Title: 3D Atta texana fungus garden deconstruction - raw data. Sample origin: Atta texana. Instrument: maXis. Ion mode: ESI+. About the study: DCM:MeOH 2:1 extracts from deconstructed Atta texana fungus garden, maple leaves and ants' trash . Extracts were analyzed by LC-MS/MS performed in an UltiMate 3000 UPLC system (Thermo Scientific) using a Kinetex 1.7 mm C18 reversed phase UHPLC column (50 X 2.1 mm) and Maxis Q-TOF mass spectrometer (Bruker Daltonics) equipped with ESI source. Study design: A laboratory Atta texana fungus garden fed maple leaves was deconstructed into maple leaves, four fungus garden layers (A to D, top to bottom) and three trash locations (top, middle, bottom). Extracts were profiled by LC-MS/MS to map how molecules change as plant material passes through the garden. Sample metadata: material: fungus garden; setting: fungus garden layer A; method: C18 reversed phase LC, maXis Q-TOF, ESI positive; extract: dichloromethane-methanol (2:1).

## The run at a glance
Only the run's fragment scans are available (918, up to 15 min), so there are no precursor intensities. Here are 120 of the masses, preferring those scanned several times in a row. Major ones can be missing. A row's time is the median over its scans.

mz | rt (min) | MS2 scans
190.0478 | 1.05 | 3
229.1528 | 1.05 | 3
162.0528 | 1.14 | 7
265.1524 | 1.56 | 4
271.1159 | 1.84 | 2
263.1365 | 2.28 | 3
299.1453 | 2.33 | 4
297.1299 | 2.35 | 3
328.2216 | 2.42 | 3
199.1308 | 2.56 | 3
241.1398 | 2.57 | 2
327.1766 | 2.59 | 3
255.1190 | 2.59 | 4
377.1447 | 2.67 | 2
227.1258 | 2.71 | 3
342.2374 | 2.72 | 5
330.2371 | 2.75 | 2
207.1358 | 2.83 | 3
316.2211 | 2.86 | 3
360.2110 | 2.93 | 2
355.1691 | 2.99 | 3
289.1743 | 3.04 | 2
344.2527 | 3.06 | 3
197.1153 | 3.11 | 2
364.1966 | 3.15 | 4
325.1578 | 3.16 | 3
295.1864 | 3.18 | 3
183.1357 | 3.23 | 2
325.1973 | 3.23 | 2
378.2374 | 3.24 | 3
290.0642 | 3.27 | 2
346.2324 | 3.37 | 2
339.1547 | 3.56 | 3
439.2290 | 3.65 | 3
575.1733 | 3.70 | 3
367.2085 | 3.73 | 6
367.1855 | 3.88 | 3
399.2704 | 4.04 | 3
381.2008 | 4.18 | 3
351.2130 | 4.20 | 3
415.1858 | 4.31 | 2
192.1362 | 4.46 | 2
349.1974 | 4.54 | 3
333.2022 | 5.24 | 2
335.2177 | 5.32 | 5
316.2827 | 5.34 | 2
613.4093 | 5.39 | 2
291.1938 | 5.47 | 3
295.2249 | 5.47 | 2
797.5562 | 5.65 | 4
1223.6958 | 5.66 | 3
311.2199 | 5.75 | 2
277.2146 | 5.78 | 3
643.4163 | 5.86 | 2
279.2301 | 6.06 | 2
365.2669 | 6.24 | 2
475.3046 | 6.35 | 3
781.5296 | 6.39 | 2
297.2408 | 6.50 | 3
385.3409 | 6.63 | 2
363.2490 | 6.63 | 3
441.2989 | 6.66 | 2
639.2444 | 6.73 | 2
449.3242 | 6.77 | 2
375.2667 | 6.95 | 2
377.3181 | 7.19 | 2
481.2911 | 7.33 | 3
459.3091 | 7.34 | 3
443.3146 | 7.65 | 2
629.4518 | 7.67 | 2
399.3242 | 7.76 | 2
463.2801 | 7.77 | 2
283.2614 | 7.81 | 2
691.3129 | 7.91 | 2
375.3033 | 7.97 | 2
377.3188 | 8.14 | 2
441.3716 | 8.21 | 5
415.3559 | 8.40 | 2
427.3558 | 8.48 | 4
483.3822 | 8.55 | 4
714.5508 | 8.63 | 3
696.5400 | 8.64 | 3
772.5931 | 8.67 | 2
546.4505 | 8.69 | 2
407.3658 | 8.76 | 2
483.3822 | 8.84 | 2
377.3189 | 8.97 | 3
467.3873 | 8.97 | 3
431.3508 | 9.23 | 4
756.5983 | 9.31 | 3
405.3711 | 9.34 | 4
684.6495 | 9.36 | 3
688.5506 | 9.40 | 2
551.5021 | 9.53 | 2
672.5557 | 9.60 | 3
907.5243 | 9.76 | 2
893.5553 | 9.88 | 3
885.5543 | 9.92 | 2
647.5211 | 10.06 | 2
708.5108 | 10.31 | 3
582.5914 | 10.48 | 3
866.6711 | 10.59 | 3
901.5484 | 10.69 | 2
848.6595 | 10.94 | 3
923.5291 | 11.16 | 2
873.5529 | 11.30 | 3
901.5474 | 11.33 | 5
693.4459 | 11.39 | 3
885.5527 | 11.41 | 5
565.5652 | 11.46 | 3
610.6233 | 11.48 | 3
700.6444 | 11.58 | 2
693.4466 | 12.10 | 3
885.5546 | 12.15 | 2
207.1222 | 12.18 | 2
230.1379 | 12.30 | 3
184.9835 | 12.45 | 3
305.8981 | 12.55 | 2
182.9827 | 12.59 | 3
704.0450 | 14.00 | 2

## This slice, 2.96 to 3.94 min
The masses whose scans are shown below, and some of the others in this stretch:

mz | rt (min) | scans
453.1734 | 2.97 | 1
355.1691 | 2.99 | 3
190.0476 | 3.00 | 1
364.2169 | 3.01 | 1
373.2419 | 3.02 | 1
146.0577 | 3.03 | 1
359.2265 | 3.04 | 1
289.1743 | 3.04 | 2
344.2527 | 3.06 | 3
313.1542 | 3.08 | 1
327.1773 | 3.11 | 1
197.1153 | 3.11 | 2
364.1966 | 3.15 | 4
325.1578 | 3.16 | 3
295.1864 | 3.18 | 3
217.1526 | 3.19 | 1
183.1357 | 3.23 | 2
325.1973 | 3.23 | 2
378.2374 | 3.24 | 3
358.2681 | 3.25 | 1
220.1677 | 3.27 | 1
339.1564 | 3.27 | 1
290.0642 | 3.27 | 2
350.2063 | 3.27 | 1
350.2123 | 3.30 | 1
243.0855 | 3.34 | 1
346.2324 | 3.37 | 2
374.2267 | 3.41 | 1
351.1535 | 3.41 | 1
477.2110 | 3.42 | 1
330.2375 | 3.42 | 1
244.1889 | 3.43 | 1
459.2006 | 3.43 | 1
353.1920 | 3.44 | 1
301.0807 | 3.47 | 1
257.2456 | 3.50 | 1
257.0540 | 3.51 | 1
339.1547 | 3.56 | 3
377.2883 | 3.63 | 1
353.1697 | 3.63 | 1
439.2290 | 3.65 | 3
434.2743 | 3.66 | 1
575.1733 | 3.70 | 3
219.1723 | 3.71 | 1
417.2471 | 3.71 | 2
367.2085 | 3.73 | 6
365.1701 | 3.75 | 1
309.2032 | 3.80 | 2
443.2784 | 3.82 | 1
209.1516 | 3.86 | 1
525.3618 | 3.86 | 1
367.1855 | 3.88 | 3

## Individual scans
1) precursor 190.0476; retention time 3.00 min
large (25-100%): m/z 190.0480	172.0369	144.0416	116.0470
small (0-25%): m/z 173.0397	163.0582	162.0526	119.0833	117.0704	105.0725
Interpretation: Likely formula C8H9NO3 ([M+Na]+, ion C8H9NNaO3+).
Annotated peaks:
m/z 190.0480 C8H9NNaO3+ (precursor)
m/z 172.0369 C8H7NNaO2+ loss of H2O
m/z 162.0526 C7H9NNaO2+ loss of CO
m/z 144.0416 C7H7NNaO+ loss of CH2O2
m/z 116.0470 C6H7NNa+ loss of C2H2O3
Structure candidates for C8H9NO3 [M+Na]+, most likely first:
Glycin, O=C(O)CNc1ccc(O)cc1: 0.47
something else: 0.53

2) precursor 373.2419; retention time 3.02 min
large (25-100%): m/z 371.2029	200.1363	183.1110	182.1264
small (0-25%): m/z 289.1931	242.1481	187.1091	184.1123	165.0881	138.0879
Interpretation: Not annotated.

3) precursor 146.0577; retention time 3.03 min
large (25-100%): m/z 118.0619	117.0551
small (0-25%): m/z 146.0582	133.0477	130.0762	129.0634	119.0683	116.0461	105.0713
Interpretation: Ion formula probably C7H9NNaO+.
Annotated peaks:
m/z 146.0582 C7H9NNaO+ (precursor)
m/z 118.0619 C6H9NNa+ loss of CO

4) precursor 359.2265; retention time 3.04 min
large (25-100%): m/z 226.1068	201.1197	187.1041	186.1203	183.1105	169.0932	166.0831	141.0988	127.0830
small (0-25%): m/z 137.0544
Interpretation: Unassigned.

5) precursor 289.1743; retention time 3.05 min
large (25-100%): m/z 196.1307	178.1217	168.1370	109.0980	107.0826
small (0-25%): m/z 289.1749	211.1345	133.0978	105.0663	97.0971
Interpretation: Not annotated.

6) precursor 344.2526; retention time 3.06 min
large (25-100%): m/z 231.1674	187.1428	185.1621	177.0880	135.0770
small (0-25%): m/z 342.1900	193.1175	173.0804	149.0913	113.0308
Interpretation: Composition C17H34N3O4+; not identified further. This scan alone may not settle the call.

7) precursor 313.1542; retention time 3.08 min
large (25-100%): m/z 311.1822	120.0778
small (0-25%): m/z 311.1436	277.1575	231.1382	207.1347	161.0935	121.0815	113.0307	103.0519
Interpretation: Composition C18H21N2O3+; not identified further. This scan alone may not settle the call.

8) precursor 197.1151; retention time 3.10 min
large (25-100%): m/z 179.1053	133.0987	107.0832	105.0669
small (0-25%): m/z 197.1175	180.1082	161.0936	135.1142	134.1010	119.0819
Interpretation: Ion formula probably C9H18NaO3+.

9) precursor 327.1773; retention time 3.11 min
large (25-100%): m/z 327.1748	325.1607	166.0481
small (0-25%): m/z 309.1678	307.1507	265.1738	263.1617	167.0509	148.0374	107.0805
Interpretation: Neutral losses: H2O to 309.1678, CH2O2 + H2O to 263.1617.

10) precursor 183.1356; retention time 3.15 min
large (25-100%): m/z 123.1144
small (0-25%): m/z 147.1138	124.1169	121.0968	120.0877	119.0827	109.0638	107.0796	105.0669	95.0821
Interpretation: Neutral losses: C2H4O2 to 123.1144.

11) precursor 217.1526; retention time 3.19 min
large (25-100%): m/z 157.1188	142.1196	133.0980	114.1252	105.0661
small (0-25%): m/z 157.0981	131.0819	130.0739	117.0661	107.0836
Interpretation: Unassigned.

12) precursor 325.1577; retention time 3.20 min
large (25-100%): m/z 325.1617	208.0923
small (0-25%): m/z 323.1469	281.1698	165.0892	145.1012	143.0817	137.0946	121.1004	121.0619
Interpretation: Fragments with one fitting formula: 145.1012 C11H13+, 143.0817 C6H11N2O2+, 121.1004 C9H13+.

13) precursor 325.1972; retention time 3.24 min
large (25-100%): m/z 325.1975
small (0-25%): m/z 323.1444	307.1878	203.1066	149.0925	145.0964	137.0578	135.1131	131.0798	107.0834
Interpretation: Ion formula probably C16H30NaO5+. This scan alone may not settle the call.

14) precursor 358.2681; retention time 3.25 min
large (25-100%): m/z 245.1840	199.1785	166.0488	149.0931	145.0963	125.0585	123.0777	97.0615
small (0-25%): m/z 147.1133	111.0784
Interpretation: Ion formula probably C18H36N3O4+. This scan alone may not settle the call.

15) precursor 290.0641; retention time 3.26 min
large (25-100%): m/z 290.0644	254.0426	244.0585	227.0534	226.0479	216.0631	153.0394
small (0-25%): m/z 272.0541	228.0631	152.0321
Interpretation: Tentatively 3-(5-carboxy-2-hydroxyanilino)-4-hydroxybenzoic acid, O=C(O)c1ccc(O)c(Nc2cc(C(=O)O)ccc2O)c1 or a related isomer (C14H11NO6, [M+H]+).

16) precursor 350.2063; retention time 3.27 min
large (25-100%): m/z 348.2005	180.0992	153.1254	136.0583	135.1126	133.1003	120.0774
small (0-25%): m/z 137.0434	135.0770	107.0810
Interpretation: Ion formula probably C18H28N3O4+. This scan alone may not settle the call.
Annotated peaks:
m/z 135.1126 C5H15N2O2+
m/z 135.0770 C4H11N2O3+
m/z 133.1003 C10H13+
m/z 120.0774 C3H10N3O2+
m/z 107.0810 C3H11N2O2+
Structure candidates for C18H27N3O4 [M+H]+, most likely first:
Leu-Ala-Phe, CC(C)CC(N)C(=O)NC(C)C(=O)NC(Cc1ccccc1)C(=O)O: 0.06
Ile-Ala-Phe, CCC(C)C(N)C(=O)NC(C)C(=O)NC(Cc1ccccc1)C(=O)O: 0.05
Ala-Ile-Phe, CCC(C)C(NC(=O)C(C)N)C(=O)NC(Cc1ccccc1)C(=O)O: 0.04
Ala-Leu-Phe, CC(C)CC(NC(=O)C(C)N)C(=O)NC(Cc1ccccc1)C(=O)O: 0.03
something else: 0.82

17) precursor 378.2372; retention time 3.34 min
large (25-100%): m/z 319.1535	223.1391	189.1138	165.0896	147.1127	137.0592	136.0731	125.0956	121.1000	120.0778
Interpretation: Likely formula C20H31N3O4 ([M+H]+, ion C20H32N3O4+). This scan alone may not settle the call.
Annotated peaks:
m/z 189.1138 C12H15NO+•
m/z 165.0896 C8H11N3O+•
m/z 147.1127 C6H15N2O2+
m/z 137.0592 C8H9O2+
m/z 125.0956 C8H13O+
Structure candidates for C20H31N3O4 [M+H]+, most likely first:
Val-Ile-Phe, CCC(C)C(NC(=O)C(N)C(C)C)C(=O)NC(Cc1ccccc1)C(=O)O: 0.05
Val-Leu-Phe, CC(C)CC(NC(=O)C(N)C(C)C)C(=O)NC(Cc1ccccc1)C(=O)O: 0.05
Leu-Val-Phe, CC(C)CC(N)C(=O)NC(C(=O)NC(Cc1ccccc1)C(=O)O)C(C)C: 0.04
Ile-Val-Phe, CCC(C)C(N)C(=O)NC(C(=O)NC(Cc1ccccc1)C(=O)O)C(C)C: 0.03
something else: 0.83

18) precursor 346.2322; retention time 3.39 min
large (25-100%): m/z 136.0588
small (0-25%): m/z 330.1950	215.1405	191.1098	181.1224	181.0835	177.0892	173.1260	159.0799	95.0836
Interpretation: Unknown.

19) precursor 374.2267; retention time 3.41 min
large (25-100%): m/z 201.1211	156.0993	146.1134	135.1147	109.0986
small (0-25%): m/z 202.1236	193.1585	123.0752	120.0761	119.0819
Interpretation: Ion formula probably C17H32N3O6+. This scan alone may not settle the call.

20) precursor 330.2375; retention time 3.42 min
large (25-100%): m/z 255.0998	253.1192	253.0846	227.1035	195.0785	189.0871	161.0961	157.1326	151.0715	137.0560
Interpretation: Ion formula probably C16H32N3O4+. This scan alone may not settle the call. Much of the strong signal is not assigned to this ion.

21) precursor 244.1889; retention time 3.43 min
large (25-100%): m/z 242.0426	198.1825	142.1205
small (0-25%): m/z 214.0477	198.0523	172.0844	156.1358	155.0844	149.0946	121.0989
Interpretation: Ion formula probably C13H26NO3+. This scan alone may not settle the call. Much of the strong signal is not assigned to this ion.

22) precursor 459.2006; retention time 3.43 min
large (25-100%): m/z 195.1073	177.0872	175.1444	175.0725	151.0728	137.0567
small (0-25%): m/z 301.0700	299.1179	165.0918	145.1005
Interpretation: Ion formula probably C25H31O8+. Another ion of the same compound would help confirm this. Much of the strong signal is not assigned to this ion.

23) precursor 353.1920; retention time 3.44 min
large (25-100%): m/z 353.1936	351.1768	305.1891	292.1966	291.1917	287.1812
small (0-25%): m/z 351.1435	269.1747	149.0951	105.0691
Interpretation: Ion formula probably C17H30NaO6+. This scan alone may not settle the call.
Annotated peaks:
m/z 353.1936 C17H30NaO6+ (precursor)
m/z 291.1917 C16H28NaO3+ loss of CH2O3
m/z 287.1812 C13H28NaO5+ loss of C4H2O
m/z 269.1747 C15H25O4+ loss of C2H5NaO2
m/z 149.0951 C10H13O+
m/z 105.0691 C8H9+

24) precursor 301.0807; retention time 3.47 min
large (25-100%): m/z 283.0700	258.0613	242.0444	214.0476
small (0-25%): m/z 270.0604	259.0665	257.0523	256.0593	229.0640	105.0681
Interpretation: Neutral losses: H2O to 283.0700, CH3NO to 256.0593.

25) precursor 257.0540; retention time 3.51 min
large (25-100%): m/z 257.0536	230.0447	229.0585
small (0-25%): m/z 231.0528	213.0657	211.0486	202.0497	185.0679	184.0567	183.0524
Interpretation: Neutral losses: CO to 229.0585.

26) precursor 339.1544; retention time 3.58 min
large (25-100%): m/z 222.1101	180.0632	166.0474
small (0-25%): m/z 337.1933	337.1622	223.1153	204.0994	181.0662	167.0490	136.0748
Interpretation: Likely formula C16H22N2O6 ([M+H]+, ion C16H23N2O6+).
Annotated peaks:
m/z 136.0748 C8H10NO+
Structure candidates for C16H22N2O6 [M+H]+, most likely first:
CC(C)CC(Nc1cc(C(=O)O)ccc1O)C(=O)NC(C)C(=O)O (in silico): 0.15
something else: 0.85

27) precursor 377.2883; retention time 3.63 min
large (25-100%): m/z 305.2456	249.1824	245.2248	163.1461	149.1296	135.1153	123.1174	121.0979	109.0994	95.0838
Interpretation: Ion formula probably C20H41O6+. Another ion of the same compound would help confirm this. Much of the strong signal is not assigned to this ion.

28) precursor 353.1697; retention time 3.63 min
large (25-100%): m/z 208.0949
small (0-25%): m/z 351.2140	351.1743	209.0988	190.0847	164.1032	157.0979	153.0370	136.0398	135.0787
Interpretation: Ion formula probably C17H25N2O6+. The call may need more than this one scan.

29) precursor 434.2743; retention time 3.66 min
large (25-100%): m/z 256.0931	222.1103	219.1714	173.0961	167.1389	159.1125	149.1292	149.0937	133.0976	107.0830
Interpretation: Ion formula probably C21H40NO8+. Much of the strong signal is not assigned to this ion.

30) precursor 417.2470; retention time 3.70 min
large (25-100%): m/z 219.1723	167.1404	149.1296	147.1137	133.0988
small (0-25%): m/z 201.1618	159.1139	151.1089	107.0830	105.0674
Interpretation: Composition C21H37O8+; not identified further. This scan alone may not settle the call. Much of the strong signal is not assigned to this ion.

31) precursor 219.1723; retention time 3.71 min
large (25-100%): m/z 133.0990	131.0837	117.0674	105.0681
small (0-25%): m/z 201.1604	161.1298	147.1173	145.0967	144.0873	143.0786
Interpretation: Fragments with one fitting formula: 147.1173 C11H15+.

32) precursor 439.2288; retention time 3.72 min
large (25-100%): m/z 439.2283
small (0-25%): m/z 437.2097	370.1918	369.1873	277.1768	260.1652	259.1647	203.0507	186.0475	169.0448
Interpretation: Ion formula probably C21H36NaO8+. This scan alone may not settle the call.

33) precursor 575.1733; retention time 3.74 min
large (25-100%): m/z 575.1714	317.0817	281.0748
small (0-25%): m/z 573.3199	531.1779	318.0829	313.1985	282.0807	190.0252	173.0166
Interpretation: Composition C26H32NaO13+; not identified further. This scan alone may not settle the call.

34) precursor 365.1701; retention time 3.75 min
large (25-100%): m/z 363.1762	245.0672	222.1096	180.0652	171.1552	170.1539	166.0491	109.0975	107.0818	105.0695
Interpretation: Likely formula C18H24N2O6 ([M+H]+, ion C18H25N2O6+). Likely class: Carboxylic acids and derivatives. This scan alone may not settle the call.
Annotated peaks:
m/z 245.0672 C13H11NO4+•
m/z 180.0652 C9H10NO3+ loss of C9H15NO3
m/z 170.1539 C10H20NO+ loss of C8H5NO5
m/z 166.0491 C8H8NO3+ loss of C10H17NO3
m/z 107.0818 C3H11N2O2+
m/z 105.0695 C8H9+

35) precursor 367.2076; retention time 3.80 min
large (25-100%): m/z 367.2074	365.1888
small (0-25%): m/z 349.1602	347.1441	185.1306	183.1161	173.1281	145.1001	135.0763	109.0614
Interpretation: Ion formula probably C18H32NaO6+. The call may need more than this one scan.

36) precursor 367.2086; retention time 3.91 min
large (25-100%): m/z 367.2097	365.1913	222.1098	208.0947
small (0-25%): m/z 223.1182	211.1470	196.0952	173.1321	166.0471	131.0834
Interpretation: Ion formula probably C18H32NaO6+. Likely class: Fatty Acyls.
Annotated peaks:
m/z 367.2097 C18H32NaO6+ (precursor)
m/z 223.1182 C9H19O6+ loss of C9H13Na
m/z 211.1470 C16H19+
m/z 173.1321 C13H17+

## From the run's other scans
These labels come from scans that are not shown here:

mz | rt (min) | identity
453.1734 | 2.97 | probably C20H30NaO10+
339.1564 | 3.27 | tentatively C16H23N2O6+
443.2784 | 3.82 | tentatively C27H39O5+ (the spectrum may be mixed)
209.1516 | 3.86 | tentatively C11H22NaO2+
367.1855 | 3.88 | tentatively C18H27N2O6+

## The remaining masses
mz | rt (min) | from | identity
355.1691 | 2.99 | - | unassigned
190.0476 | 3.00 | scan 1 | probably C8H9NO3 [M+Na]+
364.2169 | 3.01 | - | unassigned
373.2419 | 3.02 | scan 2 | unassigned
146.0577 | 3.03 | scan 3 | tentatively C7H9NNaO+
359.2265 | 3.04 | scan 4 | unassigned
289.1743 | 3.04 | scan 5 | unassigned
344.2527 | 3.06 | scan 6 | probably C17H34N3O4+
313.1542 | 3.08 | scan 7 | probably C18H21N2O3+
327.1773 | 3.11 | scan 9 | unassigned
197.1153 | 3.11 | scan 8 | tentatively C9H18NaO3+
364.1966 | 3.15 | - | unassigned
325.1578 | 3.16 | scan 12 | unassigned
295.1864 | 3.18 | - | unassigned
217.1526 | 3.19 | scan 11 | unassigned
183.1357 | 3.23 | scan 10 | unassigned
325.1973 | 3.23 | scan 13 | tentatively C16H30NaO5+
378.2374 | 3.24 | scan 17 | probably C20H31N3O4 [M+H]+
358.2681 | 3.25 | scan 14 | tentatively C18H36N3O4+
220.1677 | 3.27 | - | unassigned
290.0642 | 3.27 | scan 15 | tentatively 3-(5-carboxy-2-hydroxyanilino)-4-hydroxybenzoic acid or an isomer, C14H11NO6 [M+H]+
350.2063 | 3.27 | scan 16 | tentatively C18H28N3O4+
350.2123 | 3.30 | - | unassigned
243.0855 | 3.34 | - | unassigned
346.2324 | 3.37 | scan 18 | unassigned
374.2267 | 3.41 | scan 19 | tentatively C17H32N3O6+
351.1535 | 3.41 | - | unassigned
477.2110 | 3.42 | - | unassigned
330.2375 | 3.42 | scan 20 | tentatively C16H32N3O4+ (the spectrum may be mixed)
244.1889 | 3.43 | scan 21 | tentatively C13H26NO3+ (the spectrum may be mixed)
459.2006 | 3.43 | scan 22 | tentatively C25H31O8+ (the spectrum may be mixed)
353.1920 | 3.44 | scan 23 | tentatively C17H30NaO6+
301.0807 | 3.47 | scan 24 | unassigned
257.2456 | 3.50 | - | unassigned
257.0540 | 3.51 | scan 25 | unassigned
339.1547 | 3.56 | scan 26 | probably C16H22N2O6 [M+H]+
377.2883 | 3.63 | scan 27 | tentatively C20H41O6+ (the spectrum may be mixed)
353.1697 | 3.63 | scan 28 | tentatively C17H25N2O6+
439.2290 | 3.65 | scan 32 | tentatively C21H36NaO8+
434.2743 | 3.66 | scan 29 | tentatively C21H40NO8+ (the spectrum may be mixed)
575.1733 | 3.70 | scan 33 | probably C26H32NaO13+
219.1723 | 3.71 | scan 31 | unassigned
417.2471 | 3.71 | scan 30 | probably C21H37O8+ (the spectrum may be mixed)
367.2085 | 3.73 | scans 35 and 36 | tentatively C18H32NaO6+
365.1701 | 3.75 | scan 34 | probably C18H24N2O6 [M+H]+
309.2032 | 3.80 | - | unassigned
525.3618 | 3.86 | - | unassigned